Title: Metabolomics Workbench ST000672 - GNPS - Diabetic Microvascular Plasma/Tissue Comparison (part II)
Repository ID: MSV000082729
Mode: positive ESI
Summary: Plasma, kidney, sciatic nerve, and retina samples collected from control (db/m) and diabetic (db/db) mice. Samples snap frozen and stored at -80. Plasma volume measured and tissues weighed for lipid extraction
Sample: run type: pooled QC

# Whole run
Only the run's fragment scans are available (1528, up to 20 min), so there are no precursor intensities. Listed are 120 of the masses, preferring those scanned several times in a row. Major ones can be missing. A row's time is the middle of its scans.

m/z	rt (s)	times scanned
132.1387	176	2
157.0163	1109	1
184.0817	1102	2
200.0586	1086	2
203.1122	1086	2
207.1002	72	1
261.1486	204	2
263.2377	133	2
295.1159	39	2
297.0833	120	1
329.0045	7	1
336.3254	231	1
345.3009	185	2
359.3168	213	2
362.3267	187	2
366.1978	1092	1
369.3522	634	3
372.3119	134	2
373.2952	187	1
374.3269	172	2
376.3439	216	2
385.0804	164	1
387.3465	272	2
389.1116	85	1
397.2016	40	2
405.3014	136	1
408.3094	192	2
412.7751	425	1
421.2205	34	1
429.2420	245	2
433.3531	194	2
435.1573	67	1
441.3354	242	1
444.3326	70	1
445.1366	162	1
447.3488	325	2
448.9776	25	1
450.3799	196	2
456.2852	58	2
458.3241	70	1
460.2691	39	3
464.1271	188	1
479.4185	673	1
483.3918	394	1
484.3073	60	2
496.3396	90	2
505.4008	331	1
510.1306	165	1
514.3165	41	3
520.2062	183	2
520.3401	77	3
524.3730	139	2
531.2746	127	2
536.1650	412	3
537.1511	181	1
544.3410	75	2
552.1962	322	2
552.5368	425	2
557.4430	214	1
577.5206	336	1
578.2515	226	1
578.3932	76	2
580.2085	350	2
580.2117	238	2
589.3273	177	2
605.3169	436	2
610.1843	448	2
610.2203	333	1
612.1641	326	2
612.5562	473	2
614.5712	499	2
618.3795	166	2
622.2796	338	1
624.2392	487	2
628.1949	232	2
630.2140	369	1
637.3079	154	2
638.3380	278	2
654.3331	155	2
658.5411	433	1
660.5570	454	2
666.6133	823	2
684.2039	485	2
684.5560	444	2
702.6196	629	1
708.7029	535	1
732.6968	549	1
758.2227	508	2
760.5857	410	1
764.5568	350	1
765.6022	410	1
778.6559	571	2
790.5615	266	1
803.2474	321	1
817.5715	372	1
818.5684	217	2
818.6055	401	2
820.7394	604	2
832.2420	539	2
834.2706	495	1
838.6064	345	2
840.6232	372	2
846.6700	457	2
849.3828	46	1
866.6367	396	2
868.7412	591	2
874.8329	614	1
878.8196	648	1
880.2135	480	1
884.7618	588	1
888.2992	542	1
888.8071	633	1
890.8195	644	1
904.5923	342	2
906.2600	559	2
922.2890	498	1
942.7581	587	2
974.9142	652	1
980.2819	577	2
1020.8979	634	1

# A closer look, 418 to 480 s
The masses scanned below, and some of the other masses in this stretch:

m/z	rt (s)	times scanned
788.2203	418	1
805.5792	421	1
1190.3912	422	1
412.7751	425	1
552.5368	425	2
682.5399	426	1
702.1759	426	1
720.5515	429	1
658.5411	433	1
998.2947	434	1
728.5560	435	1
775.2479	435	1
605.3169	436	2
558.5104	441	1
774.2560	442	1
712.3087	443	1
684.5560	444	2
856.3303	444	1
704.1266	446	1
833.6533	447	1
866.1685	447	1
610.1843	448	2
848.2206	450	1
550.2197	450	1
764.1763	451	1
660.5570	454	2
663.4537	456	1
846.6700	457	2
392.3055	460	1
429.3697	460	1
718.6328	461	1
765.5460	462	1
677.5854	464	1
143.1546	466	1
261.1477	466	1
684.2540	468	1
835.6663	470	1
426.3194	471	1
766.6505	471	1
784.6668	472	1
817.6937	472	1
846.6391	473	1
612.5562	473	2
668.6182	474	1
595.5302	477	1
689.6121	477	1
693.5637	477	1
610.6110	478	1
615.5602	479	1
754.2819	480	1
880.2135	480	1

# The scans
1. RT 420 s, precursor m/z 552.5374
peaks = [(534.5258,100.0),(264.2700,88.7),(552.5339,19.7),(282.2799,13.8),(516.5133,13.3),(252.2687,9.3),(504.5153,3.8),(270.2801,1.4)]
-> [M+H]+ of Cer 18:1;O2/17:0, C35H69NO3 (rule-based lipid annotation). Double-bond positions are not determined.
Fragment ions: m/z 252.2687 C17H34N+; m/z 264.2700 C18H34N+; m/z 282.2799 C18H36NO+; m/z 516.5133 C35H66NO+ (2 H2O lost); m/z 534.5258 C35H68NO2+ (H2O lost); m/z 552.5339 precursor

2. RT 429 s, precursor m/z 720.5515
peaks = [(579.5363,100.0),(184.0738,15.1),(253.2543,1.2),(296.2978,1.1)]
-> Composition C39H79NO8P+; not identified further. Confidence 1.00. Likely class: Glycerophospholipids.
Fragment ions: m/z 184.0738 C5H15NO4P+; m/z 579.5363 C37H71O4+

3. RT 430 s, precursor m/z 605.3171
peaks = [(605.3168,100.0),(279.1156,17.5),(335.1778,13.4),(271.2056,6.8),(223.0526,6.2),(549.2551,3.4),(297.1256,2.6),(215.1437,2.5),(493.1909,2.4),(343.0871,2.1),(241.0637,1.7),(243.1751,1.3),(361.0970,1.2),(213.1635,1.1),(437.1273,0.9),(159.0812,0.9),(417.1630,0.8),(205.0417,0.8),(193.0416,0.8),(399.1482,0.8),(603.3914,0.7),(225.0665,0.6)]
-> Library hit: Bis (2,4-di-tert-butylphenyl) pentaerythritol diphosphite; C33H50O6P2; [M+H]+; CC(C)(C)c1ccc(OP2OCC3(CO2)COP(Oc2ccc(C(C)(C)C)cc2C(C)(C)C)OC3)c(C(C)(C)C)c1.
Fragment ions: m/z 159.0812 C11H11O+; m/z 213.1635 C16H21+; m/z 215.1437 C15H19O+; m/z 223.0526 C11H12O3P+; m/z 243.1751 C17H23O+; m/z 271.2056 C19H27O+; m/z 279.1156 C15H20O3P+; m/z 605.3168 precursor

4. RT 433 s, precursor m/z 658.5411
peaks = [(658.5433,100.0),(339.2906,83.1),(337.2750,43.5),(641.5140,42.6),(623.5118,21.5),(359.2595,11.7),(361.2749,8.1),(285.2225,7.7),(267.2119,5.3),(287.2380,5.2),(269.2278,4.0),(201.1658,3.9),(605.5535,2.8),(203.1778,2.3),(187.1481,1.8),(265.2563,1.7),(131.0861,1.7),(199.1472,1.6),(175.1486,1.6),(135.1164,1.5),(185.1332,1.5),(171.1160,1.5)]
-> Fragments are those of a diacylglycerol. Mass fits DG 38:6, C41H68O5, as [M+NH4]+.
Fragment ions: m/z 201.1658 C15H21+; m/z 267.2119 C20H27+; m/z 269.2278 C20H29+; m/z 285.2225 C20H29O+; m/z 287.2380 C20H31O+; m/z 337.2750 C21H37O3+; m/z 339.2906 C21H39O3+; m/z 359.2595 C23H35O3+; m/z 361.2749 C23H37O3+; m/z 641.5140 C41H69O5+ (NH3 lost); m/z 658.5433 precursor

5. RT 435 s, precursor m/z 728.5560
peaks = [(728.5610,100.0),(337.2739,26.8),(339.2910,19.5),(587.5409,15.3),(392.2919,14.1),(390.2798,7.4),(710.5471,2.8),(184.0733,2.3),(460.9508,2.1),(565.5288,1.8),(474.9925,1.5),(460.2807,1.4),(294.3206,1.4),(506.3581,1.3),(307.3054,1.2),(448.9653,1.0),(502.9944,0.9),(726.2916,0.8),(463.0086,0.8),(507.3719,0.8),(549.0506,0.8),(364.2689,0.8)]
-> Composition C41H79NO7P+; not identified further. Confidence 0.99. Likely class: Glycerophospholipids.
Fragment ions: m/z 184.0733 C5H15NO4P+; m/z 337.2739 C21H37O3+; m/z 339.2910 C21H39O3+; m/z 392.2919 C20H43NO4P+; m/z 587.5409 C39H71O3+; m/z 710.5471 C41H77NO6P+ (H2O lost); m/z 728.5610 precursor

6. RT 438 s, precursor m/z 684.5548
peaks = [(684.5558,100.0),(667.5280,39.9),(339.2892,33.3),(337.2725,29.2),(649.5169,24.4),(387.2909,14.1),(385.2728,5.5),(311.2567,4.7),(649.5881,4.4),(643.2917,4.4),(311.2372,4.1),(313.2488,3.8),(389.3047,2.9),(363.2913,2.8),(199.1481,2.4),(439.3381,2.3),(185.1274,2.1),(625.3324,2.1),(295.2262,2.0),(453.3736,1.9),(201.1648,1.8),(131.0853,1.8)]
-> Lipid: DG 40:7 (C43H70O5, [M+NH4]+).
Fragment ions: m/z 131.0853 C10H11+; m/z 199.1481 C15H19+; m/z 201.1648 C15H21+; m/z 295.2262 C18H31O3+; m/z 311.2372 C22H31O+; m/z 339.2892 C21H39O3+; m/z 363.2913 C23H39O3+; m/z 387.2909 C25H39O3+; m/z 389.3047 C25H41O3+; m/z 453.3736 C31H49O2+; m/z 684.5558 precursor

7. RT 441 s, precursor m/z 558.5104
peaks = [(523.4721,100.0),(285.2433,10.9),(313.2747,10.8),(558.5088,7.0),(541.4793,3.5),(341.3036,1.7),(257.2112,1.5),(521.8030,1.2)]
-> Ion formula probably C33H68NO5+.
Fragment ions: m/z 285.2433 C17H33O3+; m/z 313.2747 C19H37O3+; m/z 523.4721 C33H63O4+ (H2O + NH3 lost); m/z 558.5088 precursor

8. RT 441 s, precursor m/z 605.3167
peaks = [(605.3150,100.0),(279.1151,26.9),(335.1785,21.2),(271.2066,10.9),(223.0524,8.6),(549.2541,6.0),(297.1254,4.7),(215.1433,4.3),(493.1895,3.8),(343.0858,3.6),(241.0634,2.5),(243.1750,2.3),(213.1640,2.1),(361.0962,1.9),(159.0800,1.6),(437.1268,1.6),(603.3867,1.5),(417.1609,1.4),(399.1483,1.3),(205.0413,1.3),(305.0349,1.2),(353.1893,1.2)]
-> Formula C33H50O6P2, ion [M+H]+. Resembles Bis (2,4-di-tert-butylphenyl) pentaerythritol diphosphite (CC(C)(C)c1ccc(OP2OCC3(CO2)COP(Oc2ccc(C(C)(C)C)cc2C(C)(C)C)OC3)c(C(C)(C)C)c1) but not peak for peak; possibly an isomer.
Fragment ions: m/z 213.1640 C16H21+; m/z 215.1433 C15H19O+; m/z 223.0524 C11H12O3P+; m/z 243.1750 C17H23O+; m/z 271.2066 C19H27O+; m/z 605.3150 precursor

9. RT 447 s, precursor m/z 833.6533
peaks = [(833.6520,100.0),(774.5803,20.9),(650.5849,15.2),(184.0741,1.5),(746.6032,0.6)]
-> [M+Na]+ of SM 42:3;O2, C47H91N2O6P. Confidence 1.00.
Fragment ions: m/z 774.5803 C44H82NNaO6P+ (C3H9N lost); m/z 833.6520 precursor

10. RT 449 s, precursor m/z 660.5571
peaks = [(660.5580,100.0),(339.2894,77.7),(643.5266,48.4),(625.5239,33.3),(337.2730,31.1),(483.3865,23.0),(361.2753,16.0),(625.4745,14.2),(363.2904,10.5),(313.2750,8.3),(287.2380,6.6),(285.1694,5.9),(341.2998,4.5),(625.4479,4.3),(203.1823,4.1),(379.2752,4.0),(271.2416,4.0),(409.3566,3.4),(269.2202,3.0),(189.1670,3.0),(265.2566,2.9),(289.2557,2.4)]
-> Level 3: DG 38:5 | C41H70O5 | [M+NH4]+.
Fragment ions: m/z 271.2416 C20H31+; m/z 285.1694 C15H25O5+; m/z 287.2380 C20H31O+; m/z 313.2750 C19H37O3+; m/z 337.2730 C21H37O3+; m/z 339.2894 C21H39O3+; m/z 361.2753 C23H37O3+; m/z 363.2904 C23H39O3+; m/z 625.5239 C41H69O4+ (H2O + NH3 lost); m/z 660.5580 precursor

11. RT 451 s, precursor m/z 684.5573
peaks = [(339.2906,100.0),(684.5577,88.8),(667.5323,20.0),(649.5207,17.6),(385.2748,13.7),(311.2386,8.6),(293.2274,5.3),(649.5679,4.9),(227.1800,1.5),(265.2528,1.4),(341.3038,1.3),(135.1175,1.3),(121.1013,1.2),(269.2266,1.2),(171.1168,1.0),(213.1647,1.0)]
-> Lipid: DG 18:1_22:6 (C43H70O5, [M+NH4]+).
Fragment ions: m/z 293.2274 C22H29+; m/z 311.2386 C22H31O+; m/z 339.2906 C21H39O3+; m/z 385.2748 C25H37O3+; m/z 649.5207 C43H69O4+ (H2O + NH3 lost); m/z 667.5323 C43H71O5+ (NH3 lost); m/z 684.5577 precursor

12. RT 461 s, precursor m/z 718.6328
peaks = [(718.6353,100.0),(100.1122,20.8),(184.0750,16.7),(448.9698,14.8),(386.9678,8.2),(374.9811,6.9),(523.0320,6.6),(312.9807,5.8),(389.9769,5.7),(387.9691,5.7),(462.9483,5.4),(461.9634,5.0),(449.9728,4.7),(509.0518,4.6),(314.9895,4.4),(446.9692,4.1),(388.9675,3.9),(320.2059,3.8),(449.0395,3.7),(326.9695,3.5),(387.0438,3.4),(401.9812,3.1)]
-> By mass alone: 100.1122 C6H14N+. Formula: undetermined. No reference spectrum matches.

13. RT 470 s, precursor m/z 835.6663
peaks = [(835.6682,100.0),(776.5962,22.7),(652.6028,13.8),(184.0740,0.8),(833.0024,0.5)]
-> [M+Na]+ of SM 42:2;O2, C47H93N2O6P. Confidence 0.99.
Fragment ions: m/z 776.5962 C44H84NNaO6P+ (C3H9N lost); m/z 835.6682 precursor

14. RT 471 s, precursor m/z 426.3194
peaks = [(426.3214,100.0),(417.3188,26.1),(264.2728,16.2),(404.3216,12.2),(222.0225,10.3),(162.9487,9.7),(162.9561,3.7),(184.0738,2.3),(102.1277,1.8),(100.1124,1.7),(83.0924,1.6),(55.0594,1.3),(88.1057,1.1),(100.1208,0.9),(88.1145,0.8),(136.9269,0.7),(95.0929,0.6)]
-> By mass alone: 102.1277 C6H16N+, 100.1124 C6H14N+. Formula: undetermined. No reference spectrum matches.

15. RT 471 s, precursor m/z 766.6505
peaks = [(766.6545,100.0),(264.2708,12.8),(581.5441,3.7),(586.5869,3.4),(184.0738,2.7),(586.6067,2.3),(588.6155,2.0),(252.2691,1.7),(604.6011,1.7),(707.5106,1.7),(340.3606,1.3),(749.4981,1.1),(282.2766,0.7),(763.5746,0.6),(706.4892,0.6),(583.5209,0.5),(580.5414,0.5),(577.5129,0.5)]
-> Likely formula C46H89NO8 ([M+H-H2O]+, ion C46H88NO7+). Confidence 0.92.
Fragment ions: m/z 252.2691 C17H34N+; m/z 264.2708 C18H34N+; m/z 340.3606 C22H46NO+; m/z 766.6545 precursor

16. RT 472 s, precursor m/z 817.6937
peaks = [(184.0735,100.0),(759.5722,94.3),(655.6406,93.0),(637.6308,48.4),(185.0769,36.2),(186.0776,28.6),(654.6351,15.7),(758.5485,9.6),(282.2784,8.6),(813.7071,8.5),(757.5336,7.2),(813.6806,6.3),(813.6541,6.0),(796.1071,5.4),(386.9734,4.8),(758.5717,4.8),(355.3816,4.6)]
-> Neutral losses: C6H10O5 to 655.6406, C6H12O6 to 637.6308. Formula: undetermined. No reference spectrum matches.

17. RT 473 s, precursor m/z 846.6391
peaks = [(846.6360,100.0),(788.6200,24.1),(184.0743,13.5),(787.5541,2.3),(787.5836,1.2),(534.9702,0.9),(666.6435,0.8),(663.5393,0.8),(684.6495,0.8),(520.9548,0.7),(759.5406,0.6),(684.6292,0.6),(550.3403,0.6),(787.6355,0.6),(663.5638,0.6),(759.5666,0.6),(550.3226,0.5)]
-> [M+H]+ of PC O-42:7, C50H88NO7P (rule-based lipid annotation).
Fragment ions: m/z 184.0743 C5H15NO4P+; m/z 846.6360 precursor

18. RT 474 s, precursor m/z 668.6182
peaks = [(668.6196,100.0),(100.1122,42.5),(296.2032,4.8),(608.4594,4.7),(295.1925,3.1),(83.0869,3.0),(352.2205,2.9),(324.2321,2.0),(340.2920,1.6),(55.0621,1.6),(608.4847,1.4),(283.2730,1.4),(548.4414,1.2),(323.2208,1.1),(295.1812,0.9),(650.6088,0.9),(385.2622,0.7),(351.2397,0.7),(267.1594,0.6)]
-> Ion formula probably C41H82NO5+. Confidence 0.53.
Fragment ions: m/z 83.0869 C6H11+; m/z 100.1122 C6H14N+; m/z 295.1925 C17H27O4+; m/z 668.6196 precursor

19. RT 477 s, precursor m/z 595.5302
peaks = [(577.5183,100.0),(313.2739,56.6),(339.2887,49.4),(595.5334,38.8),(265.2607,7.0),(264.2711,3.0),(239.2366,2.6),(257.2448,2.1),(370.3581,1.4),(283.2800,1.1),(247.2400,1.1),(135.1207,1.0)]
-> Ion formula probably C37H71O5+.
Fragment ions: m/z 313.2739 C19H37O3+; m/z 339.2887 C21H39O3+; m/z 577.5183 C37H69O4+ (H2O lost); m/z 595.5334 precursor

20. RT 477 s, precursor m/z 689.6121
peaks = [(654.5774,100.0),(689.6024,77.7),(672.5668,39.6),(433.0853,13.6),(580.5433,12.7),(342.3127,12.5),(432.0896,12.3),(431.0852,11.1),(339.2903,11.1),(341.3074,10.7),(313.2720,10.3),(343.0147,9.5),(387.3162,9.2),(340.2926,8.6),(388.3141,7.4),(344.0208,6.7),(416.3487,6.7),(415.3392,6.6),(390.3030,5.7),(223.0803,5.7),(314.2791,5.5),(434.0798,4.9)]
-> Ion formula probably C40H82NO7+. The selected precursor is its M+1 isotope peak.

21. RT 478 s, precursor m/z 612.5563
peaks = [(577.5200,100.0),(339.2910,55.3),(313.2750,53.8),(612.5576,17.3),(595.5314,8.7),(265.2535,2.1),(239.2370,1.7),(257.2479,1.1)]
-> Fragments are those of a diacylglycerol. Mass fits DG 16:0_18:1, C37H70O5, as [M+NH4]+. Double-bond positions are not determined.
Fragment ions: m/z 313.2750 C19H37O3+; m/z 339.2910 C21H39O3+; m/z 577.5200 C37H69O4+ (H2O + NH3 lost); m/z 595.5314 C37H71O5+ (NH3 lost); m/z 612.5576 precursor

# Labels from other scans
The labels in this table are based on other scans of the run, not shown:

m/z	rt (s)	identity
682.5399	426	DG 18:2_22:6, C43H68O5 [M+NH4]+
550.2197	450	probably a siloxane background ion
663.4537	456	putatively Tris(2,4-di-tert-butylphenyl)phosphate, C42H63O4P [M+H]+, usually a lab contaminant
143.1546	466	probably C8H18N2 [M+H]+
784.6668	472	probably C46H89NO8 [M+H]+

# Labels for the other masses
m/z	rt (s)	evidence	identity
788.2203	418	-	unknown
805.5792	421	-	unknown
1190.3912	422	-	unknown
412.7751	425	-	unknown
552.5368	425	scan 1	Cer 18:1;O2/17:0, C35H69NO3 [M+H]+
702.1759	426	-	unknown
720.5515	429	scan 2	C39H79NO8P+
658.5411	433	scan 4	DG 38:6, C41H68O5 [M+NH4]+
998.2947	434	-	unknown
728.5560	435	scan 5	C41H79NO7P+
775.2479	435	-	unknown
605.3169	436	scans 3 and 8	putatively Bis (2,4-di-tert-butylphenyl) pentaerythritol diphosphite, C33H50O6P2 [M+H]+, usually a lab contaminant
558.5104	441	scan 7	tentatively C33H68NO5+
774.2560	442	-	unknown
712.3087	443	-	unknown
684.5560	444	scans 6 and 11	DG 40:7, C43H70O5 [M+NH4]+
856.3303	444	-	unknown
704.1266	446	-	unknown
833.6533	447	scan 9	SM 42:3;O2, C47H91N2O6P [M+Na]+
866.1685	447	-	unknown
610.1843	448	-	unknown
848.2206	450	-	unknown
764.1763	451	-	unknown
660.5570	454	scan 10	DG 38:5, C41H70O5 [M+NH4]+
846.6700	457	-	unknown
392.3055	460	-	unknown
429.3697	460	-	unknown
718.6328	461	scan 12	unknown
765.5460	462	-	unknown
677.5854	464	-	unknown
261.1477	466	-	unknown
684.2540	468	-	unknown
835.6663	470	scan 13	SM 42:2;O2, C47H93N2O6P [M+Na]+
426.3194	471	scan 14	unknown
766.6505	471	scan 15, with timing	probably [M+H-H2O]+ of the molecule that gives 784.6668 (C46H89NO8)
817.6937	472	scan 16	unknown
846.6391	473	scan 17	PC O-42:7, C50H88NO7P [M+H]+
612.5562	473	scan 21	DG 16:0_18:1, C37H70O5 [M+NH4]+
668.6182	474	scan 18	tentatively C41H82NO5+
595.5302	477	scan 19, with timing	probably [M+H]+ of the molecule that gives 612.5562 (DG 16:0_18:1)
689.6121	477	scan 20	perhaps an isotope peak of C40H82NO7+
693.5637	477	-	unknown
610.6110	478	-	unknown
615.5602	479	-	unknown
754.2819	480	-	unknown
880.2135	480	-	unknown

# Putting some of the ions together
- At 472 s, 2 masses probably come from one molecule, C46H89NO8: 784.6668 [M+H]+ and 766.6505 [M+H-H2O]+.
- At 473 s, 2 masses probably come from one molecule, DG 16:0_18:1 (C37H70O5): 612.5562 [M+NH4]+ and 595.5302 [M+H]+.